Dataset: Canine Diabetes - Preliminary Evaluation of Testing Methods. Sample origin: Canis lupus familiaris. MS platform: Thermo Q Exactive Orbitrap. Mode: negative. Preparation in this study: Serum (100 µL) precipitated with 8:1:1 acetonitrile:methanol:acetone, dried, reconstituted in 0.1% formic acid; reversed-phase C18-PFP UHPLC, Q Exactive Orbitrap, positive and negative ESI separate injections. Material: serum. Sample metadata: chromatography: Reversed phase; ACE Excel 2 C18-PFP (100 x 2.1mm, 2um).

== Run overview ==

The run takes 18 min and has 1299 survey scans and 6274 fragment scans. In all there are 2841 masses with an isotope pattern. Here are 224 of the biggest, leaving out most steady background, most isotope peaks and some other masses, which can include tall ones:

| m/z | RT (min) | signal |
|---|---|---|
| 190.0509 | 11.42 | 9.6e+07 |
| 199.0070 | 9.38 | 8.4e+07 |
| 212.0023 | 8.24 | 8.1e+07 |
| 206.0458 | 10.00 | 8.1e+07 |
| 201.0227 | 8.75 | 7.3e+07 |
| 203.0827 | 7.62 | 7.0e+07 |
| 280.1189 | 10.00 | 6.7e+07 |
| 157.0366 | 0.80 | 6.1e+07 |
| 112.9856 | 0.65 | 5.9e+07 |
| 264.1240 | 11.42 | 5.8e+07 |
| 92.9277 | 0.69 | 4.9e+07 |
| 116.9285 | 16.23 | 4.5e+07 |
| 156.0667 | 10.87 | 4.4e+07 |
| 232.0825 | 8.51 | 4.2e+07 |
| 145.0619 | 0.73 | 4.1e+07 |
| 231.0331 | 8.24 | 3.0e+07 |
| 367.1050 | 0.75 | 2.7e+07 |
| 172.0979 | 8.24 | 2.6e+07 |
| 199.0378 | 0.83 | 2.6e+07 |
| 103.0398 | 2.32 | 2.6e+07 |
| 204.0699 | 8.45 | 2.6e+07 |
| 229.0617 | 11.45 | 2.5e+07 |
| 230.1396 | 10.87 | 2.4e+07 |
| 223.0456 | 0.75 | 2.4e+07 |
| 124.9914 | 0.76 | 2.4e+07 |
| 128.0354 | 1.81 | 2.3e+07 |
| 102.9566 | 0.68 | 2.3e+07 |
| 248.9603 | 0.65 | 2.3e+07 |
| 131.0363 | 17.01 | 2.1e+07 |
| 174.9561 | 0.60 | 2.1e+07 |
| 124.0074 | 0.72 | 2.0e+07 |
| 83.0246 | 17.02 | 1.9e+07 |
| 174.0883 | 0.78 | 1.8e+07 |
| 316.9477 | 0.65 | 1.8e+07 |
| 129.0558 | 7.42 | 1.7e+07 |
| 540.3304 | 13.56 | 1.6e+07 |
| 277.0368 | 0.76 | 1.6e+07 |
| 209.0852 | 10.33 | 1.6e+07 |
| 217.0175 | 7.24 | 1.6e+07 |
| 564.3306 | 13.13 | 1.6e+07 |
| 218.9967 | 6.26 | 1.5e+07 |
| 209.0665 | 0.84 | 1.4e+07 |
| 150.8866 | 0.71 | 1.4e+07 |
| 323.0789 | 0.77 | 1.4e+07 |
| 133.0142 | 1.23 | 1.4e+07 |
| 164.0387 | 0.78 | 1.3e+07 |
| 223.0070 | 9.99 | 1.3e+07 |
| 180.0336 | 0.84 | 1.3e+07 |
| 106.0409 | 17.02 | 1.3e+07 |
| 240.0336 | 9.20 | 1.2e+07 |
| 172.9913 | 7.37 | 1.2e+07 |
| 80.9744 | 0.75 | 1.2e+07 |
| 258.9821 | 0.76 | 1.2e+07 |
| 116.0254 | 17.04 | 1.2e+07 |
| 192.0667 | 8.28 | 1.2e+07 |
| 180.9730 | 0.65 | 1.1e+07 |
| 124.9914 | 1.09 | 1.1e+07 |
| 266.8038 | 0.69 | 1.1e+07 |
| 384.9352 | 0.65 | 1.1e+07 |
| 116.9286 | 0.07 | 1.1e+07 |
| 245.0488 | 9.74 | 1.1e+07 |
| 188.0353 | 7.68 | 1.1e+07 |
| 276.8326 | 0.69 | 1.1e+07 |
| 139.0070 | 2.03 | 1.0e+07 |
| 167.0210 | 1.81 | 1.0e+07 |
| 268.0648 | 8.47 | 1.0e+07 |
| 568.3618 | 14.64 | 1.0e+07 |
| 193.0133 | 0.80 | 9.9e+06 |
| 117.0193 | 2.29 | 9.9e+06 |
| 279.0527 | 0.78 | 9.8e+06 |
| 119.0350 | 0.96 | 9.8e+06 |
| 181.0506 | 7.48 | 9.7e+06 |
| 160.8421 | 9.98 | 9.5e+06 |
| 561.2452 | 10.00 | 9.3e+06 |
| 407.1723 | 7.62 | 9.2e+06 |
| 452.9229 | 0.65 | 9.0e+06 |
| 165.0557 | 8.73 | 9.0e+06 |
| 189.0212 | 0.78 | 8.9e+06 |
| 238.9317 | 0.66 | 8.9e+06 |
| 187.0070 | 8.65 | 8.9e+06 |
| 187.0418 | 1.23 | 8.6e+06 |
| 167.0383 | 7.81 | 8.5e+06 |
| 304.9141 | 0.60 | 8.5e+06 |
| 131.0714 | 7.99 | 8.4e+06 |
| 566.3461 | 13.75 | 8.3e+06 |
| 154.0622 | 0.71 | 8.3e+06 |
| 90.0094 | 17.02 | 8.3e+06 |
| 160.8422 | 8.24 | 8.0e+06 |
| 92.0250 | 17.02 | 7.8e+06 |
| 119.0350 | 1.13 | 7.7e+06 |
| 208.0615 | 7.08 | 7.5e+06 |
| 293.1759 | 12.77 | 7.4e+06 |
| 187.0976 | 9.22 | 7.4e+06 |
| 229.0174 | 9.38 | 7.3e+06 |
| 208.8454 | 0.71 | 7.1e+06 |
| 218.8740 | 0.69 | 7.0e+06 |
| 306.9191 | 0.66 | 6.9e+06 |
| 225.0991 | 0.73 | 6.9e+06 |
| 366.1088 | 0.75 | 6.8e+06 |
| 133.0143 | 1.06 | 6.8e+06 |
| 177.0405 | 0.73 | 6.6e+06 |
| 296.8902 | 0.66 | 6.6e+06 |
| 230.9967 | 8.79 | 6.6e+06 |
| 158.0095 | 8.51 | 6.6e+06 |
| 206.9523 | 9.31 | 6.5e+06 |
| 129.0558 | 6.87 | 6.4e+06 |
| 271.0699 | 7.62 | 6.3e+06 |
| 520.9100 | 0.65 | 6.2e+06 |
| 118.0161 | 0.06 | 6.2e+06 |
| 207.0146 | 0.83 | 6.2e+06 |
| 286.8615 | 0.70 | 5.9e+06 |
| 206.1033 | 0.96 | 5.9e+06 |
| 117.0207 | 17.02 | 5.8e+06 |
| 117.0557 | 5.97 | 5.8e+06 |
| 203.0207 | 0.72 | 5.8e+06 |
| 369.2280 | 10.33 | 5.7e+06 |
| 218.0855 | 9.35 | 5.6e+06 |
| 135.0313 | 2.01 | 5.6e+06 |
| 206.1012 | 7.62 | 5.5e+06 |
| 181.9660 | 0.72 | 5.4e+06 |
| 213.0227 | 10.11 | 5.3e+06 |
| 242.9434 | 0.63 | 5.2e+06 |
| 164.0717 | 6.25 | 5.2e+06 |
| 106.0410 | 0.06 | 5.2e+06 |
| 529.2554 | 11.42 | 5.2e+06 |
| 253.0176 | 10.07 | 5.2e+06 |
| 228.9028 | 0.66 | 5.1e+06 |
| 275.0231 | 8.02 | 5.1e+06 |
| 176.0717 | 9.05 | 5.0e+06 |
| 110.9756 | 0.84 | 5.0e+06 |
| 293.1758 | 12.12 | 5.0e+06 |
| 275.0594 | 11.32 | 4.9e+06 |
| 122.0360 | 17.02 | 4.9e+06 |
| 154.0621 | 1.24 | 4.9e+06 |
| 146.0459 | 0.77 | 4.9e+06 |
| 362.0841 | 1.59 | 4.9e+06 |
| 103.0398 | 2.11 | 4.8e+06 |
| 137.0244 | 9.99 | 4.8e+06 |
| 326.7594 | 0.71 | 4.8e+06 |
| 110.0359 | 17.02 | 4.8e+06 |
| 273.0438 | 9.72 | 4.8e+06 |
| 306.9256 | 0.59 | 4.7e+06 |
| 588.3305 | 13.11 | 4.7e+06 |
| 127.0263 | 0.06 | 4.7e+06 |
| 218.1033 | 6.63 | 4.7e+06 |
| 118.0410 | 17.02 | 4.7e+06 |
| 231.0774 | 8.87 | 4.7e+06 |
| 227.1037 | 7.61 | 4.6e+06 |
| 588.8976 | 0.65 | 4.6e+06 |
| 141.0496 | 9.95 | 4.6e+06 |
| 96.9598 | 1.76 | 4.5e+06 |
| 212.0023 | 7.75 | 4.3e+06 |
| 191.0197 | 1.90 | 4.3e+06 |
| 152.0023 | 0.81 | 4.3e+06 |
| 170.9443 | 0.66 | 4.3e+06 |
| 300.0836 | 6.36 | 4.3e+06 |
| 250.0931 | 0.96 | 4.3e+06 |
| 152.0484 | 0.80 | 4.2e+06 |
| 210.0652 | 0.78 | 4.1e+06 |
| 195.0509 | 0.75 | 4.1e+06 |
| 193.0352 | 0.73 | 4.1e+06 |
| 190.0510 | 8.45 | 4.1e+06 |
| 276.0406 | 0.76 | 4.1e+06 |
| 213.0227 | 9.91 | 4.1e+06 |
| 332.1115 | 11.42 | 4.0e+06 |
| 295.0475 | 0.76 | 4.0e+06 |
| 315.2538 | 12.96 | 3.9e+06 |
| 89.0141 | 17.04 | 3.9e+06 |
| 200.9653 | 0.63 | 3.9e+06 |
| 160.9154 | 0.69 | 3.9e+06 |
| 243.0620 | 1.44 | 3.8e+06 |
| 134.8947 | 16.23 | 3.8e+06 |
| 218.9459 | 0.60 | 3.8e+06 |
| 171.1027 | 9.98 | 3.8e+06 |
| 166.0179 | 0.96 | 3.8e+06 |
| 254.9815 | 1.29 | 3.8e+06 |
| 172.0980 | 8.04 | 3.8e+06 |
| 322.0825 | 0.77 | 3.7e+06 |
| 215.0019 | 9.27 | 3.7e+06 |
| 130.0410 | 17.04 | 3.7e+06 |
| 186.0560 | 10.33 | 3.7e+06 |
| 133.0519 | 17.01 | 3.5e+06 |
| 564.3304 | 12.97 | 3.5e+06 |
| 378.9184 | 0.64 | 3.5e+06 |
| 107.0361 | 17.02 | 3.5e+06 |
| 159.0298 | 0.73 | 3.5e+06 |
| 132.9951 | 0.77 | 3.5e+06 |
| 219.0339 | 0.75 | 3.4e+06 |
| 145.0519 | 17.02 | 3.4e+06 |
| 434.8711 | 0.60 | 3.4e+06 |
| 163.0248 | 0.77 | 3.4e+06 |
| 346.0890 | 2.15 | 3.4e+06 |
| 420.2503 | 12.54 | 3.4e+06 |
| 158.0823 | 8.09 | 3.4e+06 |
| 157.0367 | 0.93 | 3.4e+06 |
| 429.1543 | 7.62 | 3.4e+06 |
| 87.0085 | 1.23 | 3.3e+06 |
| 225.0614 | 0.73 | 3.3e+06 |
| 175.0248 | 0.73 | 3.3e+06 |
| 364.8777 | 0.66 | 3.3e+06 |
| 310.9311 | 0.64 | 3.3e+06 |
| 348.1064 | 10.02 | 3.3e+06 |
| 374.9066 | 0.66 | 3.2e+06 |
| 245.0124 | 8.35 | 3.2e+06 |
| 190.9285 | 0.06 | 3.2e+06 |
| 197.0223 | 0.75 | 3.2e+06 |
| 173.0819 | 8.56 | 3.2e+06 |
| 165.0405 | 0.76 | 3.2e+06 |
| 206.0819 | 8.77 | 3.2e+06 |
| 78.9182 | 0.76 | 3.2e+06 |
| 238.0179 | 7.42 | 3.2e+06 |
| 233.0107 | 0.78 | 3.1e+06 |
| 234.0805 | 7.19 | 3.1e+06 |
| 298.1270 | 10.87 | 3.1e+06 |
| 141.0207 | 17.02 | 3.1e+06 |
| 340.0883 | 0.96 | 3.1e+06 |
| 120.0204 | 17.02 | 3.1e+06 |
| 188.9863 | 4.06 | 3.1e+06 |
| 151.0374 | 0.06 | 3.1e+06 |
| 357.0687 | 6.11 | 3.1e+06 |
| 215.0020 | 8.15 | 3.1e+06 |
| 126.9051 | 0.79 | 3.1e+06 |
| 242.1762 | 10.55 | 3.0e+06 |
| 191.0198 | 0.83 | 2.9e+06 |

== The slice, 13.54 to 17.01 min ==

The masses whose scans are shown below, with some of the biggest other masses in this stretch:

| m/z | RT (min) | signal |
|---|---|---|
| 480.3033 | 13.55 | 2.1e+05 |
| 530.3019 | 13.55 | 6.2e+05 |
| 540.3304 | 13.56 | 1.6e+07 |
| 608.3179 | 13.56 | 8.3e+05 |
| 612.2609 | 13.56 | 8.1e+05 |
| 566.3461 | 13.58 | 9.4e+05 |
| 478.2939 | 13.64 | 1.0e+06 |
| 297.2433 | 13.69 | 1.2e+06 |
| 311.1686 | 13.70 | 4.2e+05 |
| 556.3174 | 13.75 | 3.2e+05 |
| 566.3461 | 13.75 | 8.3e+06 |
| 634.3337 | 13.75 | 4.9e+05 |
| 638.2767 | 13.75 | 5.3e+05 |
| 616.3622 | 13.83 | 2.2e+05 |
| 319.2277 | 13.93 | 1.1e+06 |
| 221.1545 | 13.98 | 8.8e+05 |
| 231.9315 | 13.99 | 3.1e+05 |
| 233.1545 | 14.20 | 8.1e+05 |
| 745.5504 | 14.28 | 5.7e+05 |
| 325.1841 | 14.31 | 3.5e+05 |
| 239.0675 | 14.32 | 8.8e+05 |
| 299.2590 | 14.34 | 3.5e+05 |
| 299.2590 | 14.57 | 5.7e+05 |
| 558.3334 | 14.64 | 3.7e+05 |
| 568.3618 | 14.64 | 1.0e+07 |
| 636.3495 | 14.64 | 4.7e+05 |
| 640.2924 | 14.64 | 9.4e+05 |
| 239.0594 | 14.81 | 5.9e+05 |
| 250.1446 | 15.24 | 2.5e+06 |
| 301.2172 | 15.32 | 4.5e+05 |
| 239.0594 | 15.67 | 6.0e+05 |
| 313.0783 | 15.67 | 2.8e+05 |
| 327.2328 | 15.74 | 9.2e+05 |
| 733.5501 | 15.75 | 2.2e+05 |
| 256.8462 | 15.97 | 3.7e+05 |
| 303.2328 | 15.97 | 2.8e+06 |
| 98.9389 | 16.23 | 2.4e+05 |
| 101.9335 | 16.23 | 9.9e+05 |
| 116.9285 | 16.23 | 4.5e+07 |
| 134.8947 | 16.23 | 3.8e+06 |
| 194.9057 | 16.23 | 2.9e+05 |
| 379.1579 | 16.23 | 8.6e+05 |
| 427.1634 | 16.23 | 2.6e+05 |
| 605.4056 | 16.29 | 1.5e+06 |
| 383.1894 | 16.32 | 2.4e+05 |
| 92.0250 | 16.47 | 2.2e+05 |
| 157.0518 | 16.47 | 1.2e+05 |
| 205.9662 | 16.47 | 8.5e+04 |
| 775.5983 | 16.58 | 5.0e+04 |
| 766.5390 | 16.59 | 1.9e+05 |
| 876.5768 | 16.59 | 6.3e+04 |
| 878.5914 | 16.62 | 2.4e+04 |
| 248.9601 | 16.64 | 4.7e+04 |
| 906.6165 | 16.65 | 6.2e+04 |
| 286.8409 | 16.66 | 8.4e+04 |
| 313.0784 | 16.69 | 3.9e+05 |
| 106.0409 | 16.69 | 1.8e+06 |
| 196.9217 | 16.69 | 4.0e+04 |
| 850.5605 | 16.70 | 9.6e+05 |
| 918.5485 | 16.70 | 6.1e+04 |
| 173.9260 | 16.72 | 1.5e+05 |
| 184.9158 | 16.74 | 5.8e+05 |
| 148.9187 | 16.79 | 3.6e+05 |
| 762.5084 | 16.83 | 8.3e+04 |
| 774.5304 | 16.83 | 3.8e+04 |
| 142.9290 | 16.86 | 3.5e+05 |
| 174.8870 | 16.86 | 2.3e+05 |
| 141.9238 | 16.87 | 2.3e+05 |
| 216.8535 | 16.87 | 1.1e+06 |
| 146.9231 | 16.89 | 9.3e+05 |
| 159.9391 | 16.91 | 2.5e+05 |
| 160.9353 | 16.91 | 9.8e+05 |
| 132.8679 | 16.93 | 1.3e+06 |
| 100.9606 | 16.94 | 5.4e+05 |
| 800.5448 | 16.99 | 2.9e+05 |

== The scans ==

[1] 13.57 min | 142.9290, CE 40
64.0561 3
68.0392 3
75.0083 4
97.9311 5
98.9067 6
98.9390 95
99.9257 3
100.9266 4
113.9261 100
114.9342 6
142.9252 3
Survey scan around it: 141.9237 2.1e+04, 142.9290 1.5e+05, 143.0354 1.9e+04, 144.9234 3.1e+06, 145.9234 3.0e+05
Likely inorganic or metal-containing ion. Confidence 0.80.

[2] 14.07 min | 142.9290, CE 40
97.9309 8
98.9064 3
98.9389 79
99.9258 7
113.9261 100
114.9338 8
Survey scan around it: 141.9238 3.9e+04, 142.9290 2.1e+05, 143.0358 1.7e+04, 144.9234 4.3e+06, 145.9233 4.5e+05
Likely inorganic or metal-containing ion. Confidence 0.80.

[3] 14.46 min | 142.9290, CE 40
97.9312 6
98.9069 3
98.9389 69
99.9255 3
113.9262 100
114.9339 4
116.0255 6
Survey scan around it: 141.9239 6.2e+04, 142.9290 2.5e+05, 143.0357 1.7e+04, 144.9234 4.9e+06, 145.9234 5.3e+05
Likely inorganic or metal-containing ion. Confidence 0.80.

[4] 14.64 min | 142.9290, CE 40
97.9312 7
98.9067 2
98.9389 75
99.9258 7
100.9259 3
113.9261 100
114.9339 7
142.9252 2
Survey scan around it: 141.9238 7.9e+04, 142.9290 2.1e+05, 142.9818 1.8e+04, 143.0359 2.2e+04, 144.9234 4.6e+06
Likely inorganic or metal-containing ion. Confidence 0.80.

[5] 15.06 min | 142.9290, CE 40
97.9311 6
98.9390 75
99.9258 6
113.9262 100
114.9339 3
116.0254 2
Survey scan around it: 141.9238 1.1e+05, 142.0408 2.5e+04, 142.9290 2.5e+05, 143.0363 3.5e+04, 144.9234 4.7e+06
Likely inorganic or metal-containing ion. Confidence 0.80.

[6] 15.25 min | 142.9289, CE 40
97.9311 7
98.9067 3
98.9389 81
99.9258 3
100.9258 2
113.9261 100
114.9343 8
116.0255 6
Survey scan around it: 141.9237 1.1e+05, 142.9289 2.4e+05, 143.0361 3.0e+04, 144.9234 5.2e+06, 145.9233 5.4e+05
Likely inorganic or metal-containing ion. Confidence 0.80.

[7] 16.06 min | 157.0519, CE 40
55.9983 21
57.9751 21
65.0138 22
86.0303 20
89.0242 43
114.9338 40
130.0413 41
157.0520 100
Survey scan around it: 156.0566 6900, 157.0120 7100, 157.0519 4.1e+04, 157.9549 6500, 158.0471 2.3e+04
Best ion formula, uncertain: C8H5N4-. A better scan would help confirm this.

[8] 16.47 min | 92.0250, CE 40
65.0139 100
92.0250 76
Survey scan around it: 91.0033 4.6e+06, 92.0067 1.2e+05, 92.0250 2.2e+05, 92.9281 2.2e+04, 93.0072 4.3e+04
C4H2N3-; most likely C4H3N3 as [M-H]-. No structure assigned. A better scan would help confirm this. Confidence 0.93.
Peak formulas, by exact mass: 65.0139 C3HN2- | 92.0250 precursor

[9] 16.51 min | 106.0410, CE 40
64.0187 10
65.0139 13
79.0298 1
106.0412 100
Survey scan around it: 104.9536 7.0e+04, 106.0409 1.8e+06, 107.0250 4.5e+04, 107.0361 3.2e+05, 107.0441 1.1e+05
C5H4N3-; most likely C5H5N3 as [M-H]-. No structure assigned. Confidence 0.98.
Peak formulas, by exact mass: 64.0187 C4H2N- | 65.0139 C3HN2- | 79.0298 C4H3N2- | 106.0412 precursor
Structure candidates for C5H5N3 [M-H]-, most likely first: 6% 2-(1-aminoethylidene)propanedinitrile, CC(N)=C(C#N)C#N | 5% CC(CC#N)=NC#N (in silico) | 89% not listed

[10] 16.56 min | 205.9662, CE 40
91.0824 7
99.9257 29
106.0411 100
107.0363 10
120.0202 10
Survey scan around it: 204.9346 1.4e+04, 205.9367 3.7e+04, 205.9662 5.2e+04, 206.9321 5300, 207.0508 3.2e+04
Not annotated.

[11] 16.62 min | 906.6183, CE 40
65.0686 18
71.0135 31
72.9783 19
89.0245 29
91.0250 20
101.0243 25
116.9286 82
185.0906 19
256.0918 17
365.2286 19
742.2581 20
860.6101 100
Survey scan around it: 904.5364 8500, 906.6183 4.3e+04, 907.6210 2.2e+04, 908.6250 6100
No annotation.

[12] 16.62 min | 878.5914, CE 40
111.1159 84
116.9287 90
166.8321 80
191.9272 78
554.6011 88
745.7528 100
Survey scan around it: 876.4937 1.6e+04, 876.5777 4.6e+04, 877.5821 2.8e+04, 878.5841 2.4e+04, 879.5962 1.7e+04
Best ion formula, uncertain: C49H85NO10P-. Much of the strong signal is not assigned to this ion.

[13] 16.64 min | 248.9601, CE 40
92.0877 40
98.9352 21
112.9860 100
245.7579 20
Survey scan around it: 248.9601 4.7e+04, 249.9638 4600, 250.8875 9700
Likely inorganic or metal-containing ion. Confidence 0.65.

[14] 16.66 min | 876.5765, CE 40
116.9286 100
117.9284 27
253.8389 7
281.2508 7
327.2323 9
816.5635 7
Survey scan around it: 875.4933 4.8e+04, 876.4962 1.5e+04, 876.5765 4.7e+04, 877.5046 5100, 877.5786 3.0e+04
Best ion formula, uncertain: C47H84NNaO10P-. Another ion of the same compound would help confirm this. Much of the strong signal is not assigned to this ion.

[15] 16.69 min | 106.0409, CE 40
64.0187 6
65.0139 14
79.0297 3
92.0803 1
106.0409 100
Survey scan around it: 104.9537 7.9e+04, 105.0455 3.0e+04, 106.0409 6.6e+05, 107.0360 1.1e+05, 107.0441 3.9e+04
C5H4N3-; most likely C5H5N3 as [M-H]-. No structure assigned. Confidence 0.98.
Peak formulas, by exact mass: 64.0187 C4H2N- | 65.0139 C3HN2- | 79.0297 C4H3N2- | 106.0409 precursor
Structure candidates for C5H5N3 [M-H]-, most likely first: 6% 2-(1-aminoethylidene)propanedinitrile, CC(N)=C(C#N)C#N | 5% CC(CC#N)=NC#N (in silico) | 89% not listed

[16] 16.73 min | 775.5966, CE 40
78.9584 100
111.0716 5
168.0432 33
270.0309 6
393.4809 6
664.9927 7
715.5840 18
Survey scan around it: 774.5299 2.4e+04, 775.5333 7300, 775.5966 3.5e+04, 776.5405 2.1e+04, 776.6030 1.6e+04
Lipid SM 36:1;O2 (C41H83N2O6P, [M+HCOO]-); chains and positions are not fixed. Confidence 0.98.
Peak formulas, by exact mass: 78.9584 O3P- | 168.0432 C4H11NO4P-

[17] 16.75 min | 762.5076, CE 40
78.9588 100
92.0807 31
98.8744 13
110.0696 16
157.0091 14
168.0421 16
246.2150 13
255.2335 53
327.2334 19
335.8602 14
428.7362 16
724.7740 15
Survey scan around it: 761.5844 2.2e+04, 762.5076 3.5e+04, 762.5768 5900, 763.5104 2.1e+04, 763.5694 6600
A weak lead: PE 38:6, C43H74NO8P, [M-H]-. Confidence 0.51.
Peak formulas, by exact mass: 78.9588 O3P- | 168.0421 C8H8O4-• | 255.2335 C16H31O2- | 327.2334 C22H31O2-

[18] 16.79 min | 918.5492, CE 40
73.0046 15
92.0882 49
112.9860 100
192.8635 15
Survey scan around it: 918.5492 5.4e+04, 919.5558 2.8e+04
Best ion formula, uncertain: C48H82NNaO12P-. Another ion of the same compound would help confirm this. Confidence 0.56.
Peak formulas, by exact mass: 112.9860 C2H2NaO4-

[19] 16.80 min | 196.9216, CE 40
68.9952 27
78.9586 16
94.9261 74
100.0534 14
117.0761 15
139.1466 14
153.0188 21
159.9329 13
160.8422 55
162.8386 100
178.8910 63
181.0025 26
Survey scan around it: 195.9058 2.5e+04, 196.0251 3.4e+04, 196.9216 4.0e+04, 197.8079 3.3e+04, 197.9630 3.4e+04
Likely inorganic or metal-containing ion. Confidence 0.65.

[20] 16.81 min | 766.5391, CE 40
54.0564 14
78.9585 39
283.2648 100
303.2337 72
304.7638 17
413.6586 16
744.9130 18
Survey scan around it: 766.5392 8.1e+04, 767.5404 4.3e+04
Likely the lipid PE 38:4 (C43H78NO8P, [M-H]-). Confidence 0.90.
Peak formulas, by exact mass: 78.9585 O3P- | 283.2648 C18H35O2- | 303.2337 C20H31O2-

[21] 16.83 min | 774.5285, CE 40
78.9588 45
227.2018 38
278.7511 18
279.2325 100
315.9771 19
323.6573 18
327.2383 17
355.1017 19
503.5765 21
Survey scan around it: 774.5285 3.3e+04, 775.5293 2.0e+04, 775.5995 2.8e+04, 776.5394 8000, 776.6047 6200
Likely the lipid PC 32:2 (C40H76NO8P, [M+HCOO]-). Confidence 0.82.
Peak formulas, by exact mass: 78.9588 O3P- | 227.2018 C14H27O2- | 279.2325 C18H31O2-

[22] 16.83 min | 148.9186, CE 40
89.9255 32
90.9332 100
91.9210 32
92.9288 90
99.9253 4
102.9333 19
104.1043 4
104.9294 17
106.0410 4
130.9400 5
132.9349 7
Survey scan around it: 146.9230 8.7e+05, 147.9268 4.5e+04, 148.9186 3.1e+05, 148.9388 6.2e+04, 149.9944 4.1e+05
Likely inorganic or metal-containing ion. Confidence 0.80.

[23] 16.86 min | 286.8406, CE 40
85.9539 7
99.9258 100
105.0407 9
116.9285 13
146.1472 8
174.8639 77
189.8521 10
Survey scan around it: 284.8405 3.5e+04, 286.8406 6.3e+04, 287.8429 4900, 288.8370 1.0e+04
Likely inorganic or metal-containing ion. Confidence 0.80.

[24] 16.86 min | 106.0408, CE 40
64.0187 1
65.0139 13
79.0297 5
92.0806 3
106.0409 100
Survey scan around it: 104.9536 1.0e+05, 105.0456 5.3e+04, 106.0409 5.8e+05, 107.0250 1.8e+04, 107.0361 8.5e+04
C5H4N3-; most likely C5H5N3 as [M-H]-. No structure assigned. Confidence 0.80.
Peak formulas, by exact mass: 64.0187 C4H2N- | 65.0139 C3HN2- | 79.0297 C4H3N2- | 106.0409 precursor

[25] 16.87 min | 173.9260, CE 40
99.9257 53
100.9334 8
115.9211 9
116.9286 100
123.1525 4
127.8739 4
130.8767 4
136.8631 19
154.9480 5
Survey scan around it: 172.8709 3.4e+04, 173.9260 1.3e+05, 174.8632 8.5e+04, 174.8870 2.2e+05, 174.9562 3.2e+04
Likely inorganic or metal-containing ion. Confidence 0.80.

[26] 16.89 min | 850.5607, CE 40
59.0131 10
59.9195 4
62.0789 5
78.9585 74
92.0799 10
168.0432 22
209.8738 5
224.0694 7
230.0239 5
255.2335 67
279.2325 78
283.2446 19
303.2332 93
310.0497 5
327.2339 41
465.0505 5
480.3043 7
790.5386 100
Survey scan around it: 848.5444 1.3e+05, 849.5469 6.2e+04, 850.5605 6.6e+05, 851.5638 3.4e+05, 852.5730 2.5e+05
Fragments are those of a phosphatidylcholine. Mass fits PC 38:6, C46H80NO8P, as [M+HCOO]-. Only the total of carbons and double bonds is known.
Peak formulas, by exact mass: 59.0131 C2H3O2- | 78.9585 O3P- | 168.0432 C4H11NO4P- | 224.0694 C7H15NO5P- | 255.2335 C16H31O2- | 279.2325 C18H31O2- | 303.2332 C20H31O2- | 310.0497 C13H13NO6P- | 327.2339 C22H31O2- | 790.5386 C45H77NO8P-

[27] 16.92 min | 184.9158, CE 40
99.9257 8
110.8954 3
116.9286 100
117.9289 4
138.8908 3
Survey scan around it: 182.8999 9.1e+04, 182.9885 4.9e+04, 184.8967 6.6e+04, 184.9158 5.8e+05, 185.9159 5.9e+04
Likely inorganic or metal-containing ion. Confidence 0.80.

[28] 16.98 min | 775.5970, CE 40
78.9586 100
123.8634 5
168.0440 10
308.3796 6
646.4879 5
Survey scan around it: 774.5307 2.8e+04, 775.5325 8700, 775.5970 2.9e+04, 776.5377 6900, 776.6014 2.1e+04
Best ion formula, uncertain: C42H84N2O8P-. Confidence 0.85.
Peak formulas, by exact mass: 78.9586 O3P- | 168.0440 C4H11NO4P-

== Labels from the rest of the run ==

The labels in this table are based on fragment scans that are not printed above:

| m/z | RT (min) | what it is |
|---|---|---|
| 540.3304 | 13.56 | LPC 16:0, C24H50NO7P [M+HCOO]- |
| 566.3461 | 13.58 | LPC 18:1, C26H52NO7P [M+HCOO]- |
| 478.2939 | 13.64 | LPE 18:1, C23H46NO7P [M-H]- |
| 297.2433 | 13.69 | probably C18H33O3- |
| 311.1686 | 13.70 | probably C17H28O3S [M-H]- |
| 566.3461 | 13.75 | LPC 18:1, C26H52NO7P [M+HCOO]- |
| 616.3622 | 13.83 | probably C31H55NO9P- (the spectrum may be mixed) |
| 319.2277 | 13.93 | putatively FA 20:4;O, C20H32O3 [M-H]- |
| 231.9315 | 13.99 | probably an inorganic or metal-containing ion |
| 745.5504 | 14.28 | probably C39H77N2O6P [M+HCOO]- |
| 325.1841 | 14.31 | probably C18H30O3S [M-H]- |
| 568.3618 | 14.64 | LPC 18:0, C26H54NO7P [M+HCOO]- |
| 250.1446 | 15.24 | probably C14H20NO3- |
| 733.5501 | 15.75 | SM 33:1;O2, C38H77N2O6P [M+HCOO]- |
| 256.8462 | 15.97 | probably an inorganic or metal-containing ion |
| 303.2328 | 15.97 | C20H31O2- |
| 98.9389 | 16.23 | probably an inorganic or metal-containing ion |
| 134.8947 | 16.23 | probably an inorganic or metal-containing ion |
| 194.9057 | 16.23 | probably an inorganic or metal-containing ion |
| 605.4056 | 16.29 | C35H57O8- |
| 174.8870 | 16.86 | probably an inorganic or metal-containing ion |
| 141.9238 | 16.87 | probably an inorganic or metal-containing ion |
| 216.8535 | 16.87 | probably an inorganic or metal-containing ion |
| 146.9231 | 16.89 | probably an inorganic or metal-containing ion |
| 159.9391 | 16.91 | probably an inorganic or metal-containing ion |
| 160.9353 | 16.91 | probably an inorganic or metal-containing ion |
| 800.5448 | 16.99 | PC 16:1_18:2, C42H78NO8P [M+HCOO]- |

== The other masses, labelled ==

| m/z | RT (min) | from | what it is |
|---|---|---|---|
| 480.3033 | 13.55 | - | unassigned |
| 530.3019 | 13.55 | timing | probably [M+Cl]- of the molecule that gives 540.3304 (LPC 16:0) |
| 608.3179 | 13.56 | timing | probably [M+HCOO+HCOONa]- of the molecule that gives 540.3304 (LPC 16:0) |
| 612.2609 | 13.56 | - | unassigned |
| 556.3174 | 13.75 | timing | probably [M+Cl]- of the molecule that gives 566.3461 (LPC 18:1) |
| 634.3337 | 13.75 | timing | probably [M+HCOO+HCOONa]- of the molecule that gives 566.3461 (LPC 18:1) |
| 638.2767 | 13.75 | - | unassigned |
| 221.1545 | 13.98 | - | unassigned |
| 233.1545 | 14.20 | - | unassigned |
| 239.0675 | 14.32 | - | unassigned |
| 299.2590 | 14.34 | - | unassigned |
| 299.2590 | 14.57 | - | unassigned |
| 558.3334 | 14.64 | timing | probably [M+Cl]- of the molecule that gives 568.3618 (LPC 18:0) |
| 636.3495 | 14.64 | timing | probably [M+HCOO+HCOONa]- of the molecule that gives 568.3618 (LPC 18:0) |
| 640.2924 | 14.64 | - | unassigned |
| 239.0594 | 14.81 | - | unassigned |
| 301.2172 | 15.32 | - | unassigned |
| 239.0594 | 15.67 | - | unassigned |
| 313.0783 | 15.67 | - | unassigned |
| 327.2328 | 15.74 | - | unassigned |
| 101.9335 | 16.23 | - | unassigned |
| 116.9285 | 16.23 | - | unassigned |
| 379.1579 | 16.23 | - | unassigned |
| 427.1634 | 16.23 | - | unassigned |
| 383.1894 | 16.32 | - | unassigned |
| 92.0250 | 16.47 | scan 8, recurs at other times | probably C4H3N3 [M-H]- (perhaps background, or a peak's tail) |
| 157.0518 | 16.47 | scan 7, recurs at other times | tentatively C8H5N4- (perhaps background, or a peak's tail) |
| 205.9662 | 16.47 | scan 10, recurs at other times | unassigned (perhaps background, or a peak's tail) |
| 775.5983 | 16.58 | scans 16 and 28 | SM 36:1;O2, C41H83N2O6P [M+HCOO]- |
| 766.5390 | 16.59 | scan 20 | likely PE 38:4, C43H78NO8P [M-H]- |
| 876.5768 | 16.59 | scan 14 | tentatively C47H84NNaO10P- (the spectrum may be mixed) |
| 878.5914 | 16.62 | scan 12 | tentatively C49H85NO10P- (the spectrum may be mixed) |
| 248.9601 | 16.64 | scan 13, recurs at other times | probably an inorganic or metal-containing ion (perhaps background, or a peak's tail) |
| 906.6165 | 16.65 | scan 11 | unassigned |
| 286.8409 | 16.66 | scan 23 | probably an inorganic or metal-containing ion |
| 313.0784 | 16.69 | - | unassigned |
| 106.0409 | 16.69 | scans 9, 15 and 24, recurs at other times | probably C5H5N3 [M-H]- (perhaps background, or a peak's tail) |
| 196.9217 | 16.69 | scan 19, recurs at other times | probably an inorganic or metal-containing ion (perhaps background, or a peak's tail) |
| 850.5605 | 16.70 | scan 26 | PC 38:6, C46H80NO8P [M+HCOO]- |
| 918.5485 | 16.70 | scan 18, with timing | probably [M+HCOO+HCOONa]- of the molecule that gives 850.5605 (PC 38:6) |
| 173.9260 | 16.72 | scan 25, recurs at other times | probably an inorganic or metal-containing ion (perhaps background, or a peak's tail) |
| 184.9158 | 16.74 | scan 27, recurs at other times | probably an inorganic or metal-containing ion (perhaps background, or a peak's tail) |
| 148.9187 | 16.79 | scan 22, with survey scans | probably an isotope peak of 146.9231 |
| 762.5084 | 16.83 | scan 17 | tentatively PE 38:6, C43H74NO8P [M-H]- |
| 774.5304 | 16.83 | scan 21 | likely PC 32:2, C40H76NO8P [M+HCOO]- |
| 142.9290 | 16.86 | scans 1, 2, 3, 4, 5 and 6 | probably an inorganic or metal-containing ion |
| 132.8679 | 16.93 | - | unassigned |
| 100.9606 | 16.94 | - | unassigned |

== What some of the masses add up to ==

- At 13.56 min, 3 masses probably come from one molecule, LPC 16:0 (C24H50NO7P): 540.3304 [M+HCOO]-, 530.3019 [M+Cl]- and 608.3179 [M+HCOO+HCOONa]-.
- At 13.75 min, 3 masses probably come from one molecule, LPC 18:1 (C26H52NO7P): 566.3461 [M+HCOO]-, 556.3174 [M+Cl]- and 634.3337 [M+HCOO+HCOONa]-.
- At 14.64 min, 3 masses probably come from one molecule, LPC 18:0 (C26H54NO7P): 568.3618 [M+HCOO]-, 558.3334 [M+Cl]- and 636.3495 [M+HCOO+HCOONa]-.
- At 16.70 min, 2 masses probably come from one molecule, PC 38:6 (C46H80NO8P): 850.5605 [M+HCOO]- and 918.5485 [M+HCOO+HCOONa]-.